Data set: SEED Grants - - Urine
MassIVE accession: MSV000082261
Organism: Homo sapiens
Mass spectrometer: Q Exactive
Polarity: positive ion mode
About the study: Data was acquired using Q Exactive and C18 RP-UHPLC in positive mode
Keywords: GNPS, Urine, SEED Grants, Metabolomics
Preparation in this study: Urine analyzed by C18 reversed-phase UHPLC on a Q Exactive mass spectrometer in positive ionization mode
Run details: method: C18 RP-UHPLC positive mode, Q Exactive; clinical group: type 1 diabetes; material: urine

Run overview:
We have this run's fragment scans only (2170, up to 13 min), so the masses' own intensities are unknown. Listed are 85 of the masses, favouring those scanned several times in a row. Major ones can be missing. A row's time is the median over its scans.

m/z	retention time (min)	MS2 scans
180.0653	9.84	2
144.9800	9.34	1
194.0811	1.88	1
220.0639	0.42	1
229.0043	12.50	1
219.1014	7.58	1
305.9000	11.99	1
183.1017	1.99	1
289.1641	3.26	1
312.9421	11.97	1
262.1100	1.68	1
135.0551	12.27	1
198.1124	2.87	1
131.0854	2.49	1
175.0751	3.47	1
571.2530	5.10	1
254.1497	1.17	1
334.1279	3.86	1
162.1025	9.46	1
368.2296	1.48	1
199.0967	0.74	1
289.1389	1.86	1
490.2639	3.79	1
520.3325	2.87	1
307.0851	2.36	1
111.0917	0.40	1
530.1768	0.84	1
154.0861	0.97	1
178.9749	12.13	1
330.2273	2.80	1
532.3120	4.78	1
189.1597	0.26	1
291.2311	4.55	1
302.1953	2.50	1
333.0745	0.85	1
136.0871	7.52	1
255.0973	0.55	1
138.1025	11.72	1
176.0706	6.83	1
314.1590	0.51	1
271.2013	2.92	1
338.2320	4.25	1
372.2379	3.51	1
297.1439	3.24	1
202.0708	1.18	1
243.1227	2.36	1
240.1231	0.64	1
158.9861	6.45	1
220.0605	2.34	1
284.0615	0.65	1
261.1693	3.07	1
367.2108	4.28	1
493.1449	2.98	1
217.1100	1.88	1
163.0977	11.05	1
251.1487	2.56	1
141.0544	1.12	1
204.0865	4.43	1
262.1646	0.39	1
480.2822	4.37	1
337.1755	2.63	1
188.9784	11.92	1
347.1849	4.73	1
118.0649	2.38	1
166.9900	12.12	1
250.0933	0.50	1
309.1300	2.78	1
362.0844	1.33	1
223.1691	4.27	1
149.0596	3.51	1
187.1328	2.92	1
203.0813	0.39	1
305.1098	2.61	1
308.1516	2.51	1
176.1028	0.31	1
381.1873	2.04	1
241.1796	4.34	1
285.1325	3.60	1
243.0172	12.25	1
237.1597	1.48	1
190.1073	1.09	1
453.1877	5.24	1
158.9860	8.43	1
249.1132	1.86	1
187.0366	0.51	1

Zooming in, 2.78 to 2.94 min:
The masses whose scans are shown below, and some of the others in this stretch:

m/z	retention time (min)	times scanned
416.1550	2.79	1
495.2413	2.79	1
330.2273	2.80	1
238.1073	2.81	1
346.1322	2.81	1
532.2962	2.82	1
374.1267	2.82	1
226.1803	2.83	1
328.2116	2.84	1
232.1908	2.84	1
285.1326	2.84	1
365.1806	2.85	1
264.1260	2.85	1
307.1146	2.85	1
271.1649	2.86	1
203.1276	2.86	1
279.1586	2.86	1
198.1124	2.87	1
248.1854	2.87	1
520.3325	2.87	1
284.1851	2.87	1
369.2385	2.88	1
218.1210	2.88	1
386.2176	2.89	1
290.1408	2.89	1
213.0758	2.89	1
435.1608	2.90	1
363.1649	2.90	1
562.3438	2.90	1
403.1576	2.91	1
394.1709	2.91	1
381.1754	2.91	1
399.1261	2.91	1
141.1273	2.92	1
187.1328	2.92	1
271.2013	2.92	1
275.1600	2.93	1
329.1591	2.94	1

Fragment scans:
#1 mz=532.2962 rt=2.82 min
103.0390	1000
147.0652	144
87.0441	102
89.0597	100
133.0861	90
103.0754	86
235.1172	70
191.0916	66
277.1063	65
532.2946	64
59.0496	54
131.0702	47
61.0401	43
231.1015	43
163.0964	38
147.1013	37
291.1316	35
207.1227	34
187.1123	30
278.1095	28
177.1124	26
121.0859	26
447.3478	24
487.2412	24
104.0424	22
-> Ion C22H46NO13+, likely [M+NH4]+ of C22H42O13; structure open. Class: Carboxylic acids and derivatives.
Peak formulas, by exact mass:
532.2946: C22H46NO13+ precursor
277.1063: C15H17O5+
235.1172: C10H19O6+
231.1015: C14H15O3+
191.0916: C8H15O5+
147.0652: C6H11O4+
133.0861: C6H13O3+
131.0702: C6H11O3+
103.0754: C5H11O2+
103.0390: C4H7O3+
89.0597: C4H9O2+
87.0441: C4H7O2+
59.0496: C3H7O+
Structure candidates for C22H42O13 [M+NH4]+, most likely first:
COC(=O)CCOCCOCCOCCOCCOCCOCCOCCOCCOCC(=O)O, p=21%
O=CCOCCOCCOCCOCCOCCOCCOCCOCCOCCOCC(=O)O, p=18%
COC(=O)COCCOCCOCCOCCOCCOCCOCCOCCOCC(=O)OC, p=6%
CC(=O)OCCOCCOCCOCCOCCOCCOCCOCCOCCOCC(=O)O, p=6%
none of these, p=49%

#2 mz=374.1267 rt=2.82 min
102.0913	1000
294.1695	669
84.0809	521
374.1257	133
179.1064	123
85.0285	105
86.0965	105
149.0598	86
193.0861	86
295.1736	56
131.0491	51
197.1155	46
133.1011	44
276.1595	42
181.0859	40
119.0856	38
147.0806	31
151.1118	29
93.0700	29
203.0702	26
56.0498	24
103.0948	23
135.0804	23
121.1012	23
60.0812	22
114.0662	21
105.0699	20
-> Ion C16H24NO7S+, likely [M+H]+ of C16H23NO7S; structure open.
Peak formulas, by exact mass:
374.1257: C16H24NO7S+ precursor
294.1695: C16H24NO4+ (SO3 lost)
276.1595: C16H22NO3+ (H2O4S lost)
193.0861: C11H13O3+ (C5H11NO4S lost)
181.0859: C10H13O3+ (C6H11NO4S lost)
179.1064: C11H15O2+ (C5H9NO5S lost)
149.0598: C9H9O2+
133.1011: C10H13+
131.0491: C9H7O+
102.0913: C5H12NO+
86.0965: C5H12N+
85.0285: C4H5O2+
84.0809: C5H10N+
Structure candidates for C16H23NO7S [M+H]+, most likely first:
O=C(CCCCc1ccc(O)c(OS(=O)(=O)O)c1)N1CCC(O)CC1, p=46%
O=C(CCCCc1ccc(O)c(OS(=O)(=O)O)c1)N1CCCC(O)C1 (in silico), p=3%
none of these, p=51%

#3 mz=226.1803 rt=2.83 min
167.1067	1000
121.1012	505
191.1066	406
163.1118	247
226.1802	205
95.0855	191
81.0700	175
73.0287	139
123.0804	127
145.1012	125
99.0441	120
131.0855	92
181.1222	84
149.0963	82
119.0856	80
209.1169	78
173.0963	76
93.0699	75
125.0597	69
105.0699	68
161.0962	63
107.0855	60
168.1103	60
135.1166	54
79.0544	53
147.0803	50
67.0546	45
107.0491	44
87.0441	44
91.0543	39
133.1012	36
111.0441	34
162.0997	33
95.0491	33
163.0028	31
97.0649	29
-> Composition C13H24NO2+; not identified further.
Peak formulas, by exact mass:
226.1802: C13H24NO2+ precursor
181.1222: C11H17O2+ (C2H7N lost)
167.1067: C10H15O2+ (C3H9N lost)
163.1118: C11H15O+
149.0963: C10H13O+
145.1012: C11H13+
135.1166: C10H15+ (C3H9NO2 lost)
131.0855: C10H11+
125.0597: C7H9O2+ (C6H15N lost)
123.0804: C8H11O+ (C5H13NO lost)
121.1012: C9H13+ (C4H11NO2 lost)
119.0856: C9H11+
107.0855: C8H11+ (C5H13NO2 lost)
107.0491: C7H7O+
105.0699: C8H9+
99.0441: C5H7O2+ (C8H17N lost)
95.0855: C7H11+ (C6H13NO2 lost)
93.0699: C7H9+ (C6H15NO2 lost)
87.0441: C4H7O2+ (C9H17N lost)
81.0700: C6H9+ (C7H15NO2 lost)
79.0544: C6H7+ (C7H17NO2 lost)
73.0287: C3H5O2+ (C10H19N lost)
67.0546: C5H7+ (C8H17NO2 lost)

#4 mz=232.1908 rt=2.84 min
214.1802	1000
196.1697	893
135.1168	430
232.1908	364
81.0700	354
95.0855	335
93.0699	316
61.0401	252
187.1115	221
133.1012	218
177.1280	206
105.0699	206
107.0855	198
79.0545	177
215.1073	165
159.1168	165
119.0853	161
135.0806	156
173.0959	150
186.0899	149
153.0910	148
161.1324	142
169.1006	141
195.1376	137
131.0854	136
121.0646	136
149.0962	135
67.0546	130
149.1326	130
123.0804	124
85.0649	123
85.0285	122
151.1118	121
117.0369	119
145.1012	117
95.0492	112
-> Composition C12H26NO3+; not identified further.
Peak formulas, by exact mass:
232.1908: C12H26NO3+ precursor
214.1802: C12H24NO2+ (H2O lost)
196.1697: C12H22NO+ (2 H2O lost)
161.1324: C12H17+
151.1118: C10H15O+
149.1326: C11H17+
135.1168: C10H15+
133.1012: C10H13+
123.0804: C8H11O+
121.0646: C8H9O+
119.0853: C9H11+
107.0855: C8H11+
105.0699: C8H9+
95.0855: C7H11+
95.0492: C6H7O+
93.0699: C7H9+
85.0649: C5H9O+ (C7H17NO2 lost)
85.0285: C4H5O2+
81.0700: C6H9+
79.0545: C6H7+
67.0546: C5H7+

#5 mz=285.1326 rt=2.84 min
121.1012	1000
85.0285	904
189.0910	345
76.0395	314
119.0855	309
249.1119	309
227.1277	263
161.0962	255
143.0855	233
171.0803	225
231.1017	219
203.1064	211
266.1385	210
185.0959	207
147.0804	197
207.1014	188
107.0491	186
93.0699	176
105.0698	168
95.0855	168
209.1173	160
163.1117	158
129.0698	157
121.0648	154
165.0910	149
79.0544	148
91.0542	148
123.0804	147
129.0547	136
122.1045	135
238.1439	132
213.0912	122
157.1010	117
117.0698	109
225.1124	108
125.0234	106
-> Ion C14H21O6+, likely [M+H]+ of C14H20O6; structure open.
Peak formulas, by exact mass:
249.1119: C14H17O4+ (2 H2O lost)
231.1017: C14H15O3+ (3 H2O lost)
227.1277: C12H19O4+ (C2H2O2 lost)
225.1124: C12H17O4+ (C2H4O2 lost)
213.0912: C14H13O2+
209.1173: C12H17O3+ (C2H4O3 lost)
207.1014: C12H15O3+ (C2H6O3 lost)
203.1064: C13H15O2+
189.0910: C12H13O2+
185.0959: C13H13O+
171.0803: C12H11O+
165.0910: C10H13O2+ (C4H8O4 lost)
163.1117: C11H15O+ (C3H6O5 lost)
161.0962: C11H13O+ (C3H8O5 lost)
157.1010: C12H13+
147.0804: C10H11O+ (C4H10O5 lost)
143.0855: C11H11+
129.0698: C10H9+
129.0547: C6H9O3+ (C8H12O3 lost)
125.0234: C6H5O3+ (C8H16O3 lost)
123.0804: C8H11O+ (C6H10O5 lost)
121.1012: C9H13+ (C5H8O6 lost)
121.0648: C8H9O+ (C6H12O5 lost)
119.0855: C9H11+ (C5H10O6 lost)
117.0698: C9H9+ (C5H12O6 lost)
107.0491: C7H7O+ (C7H14O5 lost)
105.0698: C8H9+ (C6H12O6 lost)
95.0855: C7H11+ (C7H10O6 lost)
93.0699: C7H9+ (C7H12O6 lost)
91.0542: C7H7+ (C7H14O6 lost)
85.0285: C4H5O2+
79.0544: C6H7+

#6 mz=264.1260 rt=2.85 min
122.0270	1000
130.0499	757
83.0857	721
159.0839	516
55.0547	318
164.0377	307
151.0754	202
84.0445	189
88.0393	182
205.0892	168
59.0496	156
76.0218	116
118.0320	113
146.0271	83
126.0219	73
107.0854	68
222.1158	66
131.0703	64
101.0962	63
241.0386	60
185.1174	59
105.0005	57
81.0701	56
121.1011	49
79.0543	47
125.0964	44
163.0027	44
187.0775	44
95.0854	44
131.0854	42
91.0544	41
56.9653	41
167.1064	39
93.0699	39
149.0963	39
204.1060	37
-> Composition C11H22NO4S+; not identified further.
Peak formulas, by exact mass:
222.1158: C9H20NO3S+ (C2H2O lost)
205.0892: C9H17O3S+ (C2H5NO lost)
185.1174: C10H17O3+ (CH5NOS lost)
164.0377: C5H10NO3S+ (C6H12O lost)
159.0839: C8H15OS+ (C3H7NO3 lost)
151.0754: C9H11O2+
146.0271: C5H8NO2S+ (C6H14O2 lost)
131.0854: C10H11+
131.0703: C6H11O3+ (C5H11NOS lost)
130.0499: C5H8NO3+ (C6H14OS lost)
126.0219: C2H8NO3S+ (C9H14O lost)
125.0964: C8H13O+ (C3H9NO3S lost)
122.0270: C3H8NO2S+ (C8H14O2 lost)
121.1011: C9H13+
118.0320: C4H8NOS+ (C7H14O3 lost)
107.0854: C8H11+
105.0005: C3H5O2S+ (C8H17NO2 lost)
101.0962: C6H13O+ (C5H9NO3S lost)
95.0854: C7H11+ (C4H11NO4S lost)
91.0544: C7H7+
88.0393: C3H6NO2+ (C8H16O2S lost)
84.0445: C4H6NO+ (C7H16O3S lost)
83.0857: C6H11+ (C5H11NO4S lost)
81.0701: C6H9+ (C5H13NO4S lost)
79.0543: C6H7+
76.0218: C2H6NS+ (C9H16O4 lost)
59.0496: C3H7O+
55.0547: C4H7+

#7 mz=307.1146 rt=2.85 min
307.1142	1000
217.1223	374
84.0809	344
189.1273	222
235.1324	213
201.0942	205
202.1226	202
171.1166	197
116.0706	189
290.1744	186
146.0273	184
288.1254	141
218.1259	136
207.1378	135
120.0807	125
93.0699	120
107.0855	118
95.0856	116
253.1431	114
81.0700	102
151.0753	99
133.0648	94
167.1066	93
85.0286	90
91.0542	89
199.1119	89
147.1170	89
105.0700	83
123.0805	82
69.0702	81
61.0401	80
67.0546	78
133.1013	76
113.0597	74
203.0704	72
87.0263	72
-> Elutes with scan 5, and the two masses fit one molecule, C14H20O6, as [M+H]+ there and [M+Na]+ here. Going by this scan only: By mass alone: 147.1170 C11H15+, 133.1013 C10H13+, 123.0805 C8H11O+, 120.0807 C8H10N+, 116.0706 C5H10NO2+, 113.0597 C6H9O2+, 107.0855 C8H11+, 105.0700 C8H9+, 95.0856 C7H11+, 93.0699 C7H9+, 91.0542 C7H7+, 85.0286 C4H5O2+, 84.0809 C5H10N+, 81.0700 C6H9+, 69.0702 C5H9+, 67.0546 C5H7+. Possible markers: 120.0807 (phenylalanine immonium), 91.0542 (benzyl or tropylium), 84.0809 (lysine or pipecolate immonium). No confident formula. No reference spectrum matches.

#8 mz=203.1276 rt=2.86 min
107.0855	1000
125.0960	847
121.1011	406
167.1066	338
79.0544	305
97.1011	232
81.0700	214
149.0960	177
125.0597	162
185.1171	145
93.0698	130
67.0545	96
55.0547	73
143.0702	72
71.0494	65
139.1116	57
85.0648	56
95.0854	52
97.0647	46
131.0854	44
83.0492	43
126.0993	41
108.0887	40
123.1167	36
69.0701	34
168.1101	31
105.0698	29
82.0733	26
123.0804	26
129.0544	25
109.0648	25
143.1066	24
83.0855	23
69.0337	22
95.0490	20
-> Composition C10H19O4+; not identified further.
Peak formulas, by exact mass:
185.1171: C10H17O3+ (H2O lost)
167.1066: C10H15O2+ (2 H2O lost)
149.0960: C10H13O+ (3 H2O lost)
143.0702: C7H11O3+ (C3H8O lost)
139.1116: C9H15O+ (CH2O2 + H2O lost)
131.0854: C10H11+
125.0960: C8H13O+ (C2H6O3 lost)
125.0597: C7H9O2+
121.1011: C9H13+
107.0855: C8H11+
97.1011: C7H13+ (C3H6O4 lost)
97.0647: C6H9O+ (C4H10O3 lost)
95.0854: C7H11+ (C3H8O4 lost)
93.0698: C7H9+
85.0648: C5H9O+ (C5H10O3 lost)
83.0492: C5H7O+ (C5H12O3 lost)
81.0700: C6H9+ (C4H10O4 lost)
79.0544: C6H7+
71.0494: C4H7O+ (C6H12O3 lost)
67.0545: C5H7+ (C5H12O4 lost)
55.0547: C4H7+ (C6H12O4 lost)

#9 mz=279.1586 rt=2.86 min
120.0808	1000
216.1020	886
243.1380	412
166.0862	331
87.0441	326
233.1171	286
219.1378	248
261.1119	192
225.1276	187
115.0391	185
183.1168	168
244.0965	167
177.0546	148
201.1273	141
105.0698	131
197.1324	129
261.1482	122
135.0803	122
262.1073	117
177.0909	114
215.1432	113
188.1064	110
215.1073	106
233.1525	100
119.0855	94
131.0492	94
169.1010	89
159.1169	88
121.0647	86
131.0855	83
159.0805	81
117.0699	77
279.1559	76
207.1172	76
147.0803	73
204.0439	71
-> Precursor loses 2 H2O to 243.1380, C2H6O to 233.1171, 3 H2O to 225.1276, C2H4O2 to 219.1378. By mass alone: 159.1169 C12H15+, 131.0855 C10H11+, 120.0808 C8H10N+, 119.0855 C9H11+, 117.0699 C9H9+, 115.0391 C5H7O3+, 105.0698 C8H9+, 87.0441 C4H7O2+. Possible markers: 120.0808 (phenylalanine immonium). Candidate ion formulas, none certain: C10H24N4O3P+ 0.16. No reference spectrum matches.

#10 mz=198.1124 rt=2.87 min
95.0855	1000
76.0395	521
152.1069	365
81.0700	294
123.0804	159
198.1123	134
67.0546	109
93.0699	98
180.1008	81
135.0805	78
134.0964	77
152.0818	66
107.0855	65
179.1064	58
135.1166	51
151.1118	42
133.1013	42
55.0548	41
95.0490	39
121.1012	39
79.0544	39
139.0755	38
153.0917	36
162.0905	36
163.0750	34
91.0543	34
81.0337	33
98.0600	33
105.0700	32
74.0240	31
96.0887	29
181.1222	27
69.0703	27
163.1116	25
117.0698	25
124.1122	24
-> Composition C10H16NO3+; not identified further. Class: Carboxylic acids and derivatives.
Peak formulas, by exact mass:
198.1123: C10H16NO3+ precursor
152.1069: C9H14NO+ (CH2O2 lost)
135.0805: C9H11O+ (CH5NO2 lost)
134.0964: C9H12N+ (CH2O2 + H2O lost)
123.0804: C8H11O+ (C2H5NO2 lost)
107.0855: C8H11+ (C2H5NO3 lost)
95.0855: C7H11+ (C3H5NO3 lost)
93.0699: C7H9+ (C3H7NO3 lost)
81.0700: C6H9+ (C4H7NO3 lost)
76.0395: C2H6NO2+ (C8H10O lost)
67.0546: C5H7+ (C5H9NO3 lost)
55.0548: C4H7+ (C6H9NO3 lost)
Structure candidates for C10H15NO3 [M+H]+, most likely first:
Octadienoylglycine, CCCC=CCCC(=O)N=CC(=O)O, p=30%
none of these, p=70%

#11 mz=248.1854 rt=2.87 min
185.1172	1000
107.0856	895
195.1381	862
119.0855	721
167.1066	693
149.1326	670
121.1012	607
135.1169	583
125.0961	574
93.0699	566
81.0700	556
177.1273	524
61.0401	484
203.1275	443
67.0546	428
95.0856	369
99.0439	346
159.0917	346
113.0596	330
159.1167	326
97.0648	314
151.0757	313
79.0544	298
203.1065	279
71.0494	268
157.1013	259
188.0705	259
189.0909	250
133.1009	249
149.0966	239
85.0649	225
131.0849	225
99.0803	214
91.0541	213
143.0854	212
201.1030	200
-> Ion C12H26NO4+, likely [M+NH4]+ of C12H22O4; structure open.
Peak formulas, by exact mass:
203.1275: C10H19O4+ (C2H7N lost)
195.1381: C12H19O2+ (2 H2O + NH3 lost)
185.1172: C10H17O3+
177.1273: C12H17O+
167.1066: C10H15O2+
159.1167: C12H15+
149.1326: C11H17+
149.0966: C10H13O+
135.1169: C10H15+
133.1009: C10H13+
131.0849: C10H11+
125.0961: C8H13O+
121.1012: C9H13+
119.0855: C9H11+
113.0596: C6H9O2+
107.0856: C8H11+
99.0803: C6H11O+ (C6H15NO3 lost)
99.0439: C5H7O2+
97.0648: C6H9O+
95.0856: C7H11+
93.0699: C7H9+
91.0541: C7H7+
85.0649: C5H9O+ (C7H17NO3 lost)
81.0700: C6H9+
79.0544: C6H7+
71.0494: C4H7O+ (C8H19NO3 lost)
67.0546: C5H7+

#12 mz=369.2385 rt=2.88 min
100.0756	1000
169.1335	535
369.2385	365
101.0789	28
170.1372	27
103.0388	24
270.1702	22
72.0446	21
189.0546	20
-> Tentative composition C19H33N2O5+.
Peak formulas, by exact mass:
369.2385: C19H33N2O5+ precursor
169.1335: C9H17N2O+
100.0756: C5H10NO+

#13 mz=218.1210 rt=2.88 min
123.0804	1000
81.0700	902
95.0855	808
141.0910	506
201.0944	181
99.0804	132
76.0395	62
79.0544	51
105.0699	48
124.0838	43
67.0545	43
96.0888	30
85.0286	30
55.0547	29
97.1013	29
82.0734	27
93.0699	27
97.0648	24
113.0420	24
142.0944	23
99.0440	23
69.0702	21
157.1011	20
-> Tentative composition C10H20NO2S+.
Peak formulas, by exact mass:
201.0944: C10H17O2S+ (NH3 lost)
141.0910: C8H13O2+ (C2H7NS lost)
123.0804: C8H11O+
105.0699: C8H9+
99.0804: C6H11O+ (C4H9NOS lost)
95.0855: C7H11+ (C3H9NO2S lost)
81.0700: C6H9+ (C4H11NO2S lost)
79.0544: C6H7+
76.0395: C2H6NO2+ (C8H14S lost)
67.0545: C5H7+ (C5H13NO2S lost)

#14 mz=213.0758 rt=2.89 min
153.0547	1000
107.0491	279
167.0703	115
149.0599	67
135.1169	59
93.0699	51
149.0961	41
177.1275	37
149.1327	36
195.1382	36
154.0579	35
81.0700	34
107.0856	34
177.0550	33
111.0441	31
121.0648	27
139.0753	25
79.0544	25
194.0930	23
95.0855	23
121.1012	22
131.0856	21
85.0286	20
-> Ion C10H13O5+, likely [M+H]+ of C10H12O5; structure open.
Peak formulas, by exact mass:
167.0703: C9H11O3+ (CH2O2 lost)
153.0547: C8H9O3+ (C2H4O2 lost)
149.0599: C9H9O2+ (CH2O2 + H2O lost)
107.0491: C7H7O+ (C3H6O4 lost)
93.0699: C7H9+ (C3H4O5 lost)

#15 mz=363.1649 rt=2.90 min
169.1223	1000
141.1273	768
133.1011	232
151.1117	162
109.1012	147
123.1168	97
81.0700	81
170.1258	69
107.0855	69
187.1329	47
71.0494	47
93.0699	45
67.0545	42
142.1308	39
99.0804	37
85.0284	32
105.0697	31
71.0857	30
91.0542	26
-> Ion C16H27O9+, likely [M+H]+ of C16H26O9; structure open.
Peak formulas, by exact mass:
187.1329: C10H19O3+ (C6H8O6 lost)
169.1223: C10H17O2+ (C6H10O7 lost)
151.1117: C10H15O+
141.1273: C9H17O+
133.1011: C10H13+
123.1168: C9H15+
109.1012: C8H13+
107.0855: C8H11+
93.0699: C7H9+
81.0700: C6H9+
71.0494: C4H7O+
67.0545: C5H7+

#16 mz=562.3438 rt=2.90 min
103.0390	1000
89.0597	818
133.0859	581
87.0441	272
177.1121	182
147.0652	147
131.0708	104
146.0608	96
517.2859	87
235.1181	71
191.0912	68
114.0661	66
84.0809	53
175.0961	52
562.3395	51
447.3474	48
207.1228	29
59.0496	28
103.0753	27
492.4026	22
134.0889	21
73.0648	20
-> Ion C24H52NO13+, likely [M+NH4]+ of C24H48O13; structure open. Class: Carboxylic acids and derivatives.
Peak formulas, by exact mass:
562.3395: C24H52NO13+ precursor
517.2859: C22H45O13+ (C2H7N lost)
235.1181: C10H19O6+
191.0912: C8H15O5+
177.1121: C8H17O4+
175.0961: C8H15O4+
147.0652: C6H11O4+
133.0859: C6H13O3+
131.0708: C6H11O3+
103.0390: C4H7O3+
89.0597: C4H9O2+
87.0441: C4H7O2+
Structure candidates for C24H48O13 [M+NH4]+, most likely first:
CCOC(=O)COCCOCCOCCOCCOCCOCCOCCOCCOCCOCCO (in silico), p=19%
COC(=O)CCOCCOCCOCCOCCOCCOCCOCCOCCOCCOCCO, p=3%
none of these, p=78%

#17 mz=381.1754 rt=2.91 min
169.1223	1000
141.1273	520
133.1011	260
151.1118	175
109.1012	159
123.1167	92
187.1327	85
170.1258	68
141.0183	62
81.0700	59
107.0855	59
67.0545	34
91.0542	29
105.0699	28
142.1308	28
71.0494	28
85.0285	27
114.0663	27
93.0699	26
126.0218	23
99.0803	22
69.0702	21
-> Ion C16H29O10+, likely [M+H]+ of C16H28O10; structure open.
Peak formulas, by exact mass:
187.1327: C10H19O3+ (C6H10O7 lost)
169.1223: C10H17O2+
151.1118: C10H15O+
141.1273: C9H17O+
141.0183: C6H5O4+
133.1011: C10H13+
123.1167: C9H15+
109.1012: C8H13+
107.0855: C8H11+
81.0700: C6H9+

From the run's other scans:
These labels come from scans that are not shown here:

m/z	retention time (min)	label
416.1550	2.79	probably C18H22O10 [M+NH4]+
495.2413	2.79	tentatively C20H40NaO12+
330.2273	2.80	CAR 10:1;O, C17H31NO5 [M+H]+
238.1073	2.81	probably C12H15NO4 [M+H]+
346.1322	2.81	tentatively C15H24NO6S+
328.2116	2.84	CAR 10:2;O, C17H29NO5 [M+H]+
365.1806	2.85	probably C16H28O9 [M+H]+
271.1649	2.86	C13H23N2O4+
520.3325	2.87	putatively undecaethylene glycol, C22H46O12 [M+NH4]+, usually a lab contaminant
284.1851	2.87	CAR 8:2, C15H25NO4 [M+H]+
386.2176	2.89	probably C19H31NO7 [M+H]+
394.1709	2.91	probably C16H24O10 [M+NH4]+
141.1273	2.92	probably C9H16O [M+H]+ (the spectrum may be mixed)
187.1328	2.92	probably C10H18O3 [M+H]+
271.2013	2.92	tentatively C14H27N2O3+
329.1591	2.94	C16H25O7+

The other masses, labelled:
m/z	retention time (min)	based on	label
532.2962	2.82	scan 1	probably C22H42O13 [M+NH4]+
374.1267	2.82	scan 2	probably C16H23NO7S [M+H]+
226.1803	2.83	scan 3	C13H24NO2+
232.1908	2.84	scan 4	C12H26NO3+
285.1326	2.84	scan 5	probably C14H20O6 [M+H]+
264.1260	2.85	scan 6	C11H22NO4S+
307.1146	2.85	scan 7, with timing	probably [M+Na]+ of the molecule that gives 285.1326 (C14H20O6)
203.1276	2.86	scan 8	C10H19O4+
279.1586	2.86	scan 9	no label
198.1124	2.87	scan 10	C10H16NO3+
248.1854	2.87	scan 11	probably C12H22O4 [M+NH4]+
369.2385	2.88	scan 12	tentatively C19H33N2O5+
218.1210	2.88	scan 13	tentatively C10H20NO2S+
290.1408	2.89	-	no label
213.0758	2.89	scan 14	probably C10H12O5 [M+H]+
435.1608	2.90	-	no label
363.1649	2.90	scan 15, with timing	probably [M+H-H2O]+ of the molecule that gives 381.1754 (C16H28O10)
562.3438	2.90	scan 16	probably C24H48O13 [M+NH4]+
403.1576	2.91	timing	probably [M+Na]+ of the molecule that gives 381.1754 (C16H28O10)
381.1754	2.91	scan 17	probably C16H28O10 [M+H]+
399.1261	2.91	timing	probably [M+Na]+ of the molecule that gives 394.1709 (C16H24O10)
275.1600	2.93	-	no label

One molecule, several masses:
- At 2.84 min, 2 masses probably come from one molecule, C14H20O6: 285.1326 [M+H]+ and 307.1146 [M+Na]+.
- At 2.91 min, 2 masses probably come from one molecule, C16H24O10: 394.1709 [M+NH4]+ and 399.1261 [M+Na]+.
- At 2.91 min, 3 masses probably come from one molecule, C16H28O10: 381.1754 [M+H]+, 403.1576 [M+Na]+ and 363.1649 [M+H-H2O]+.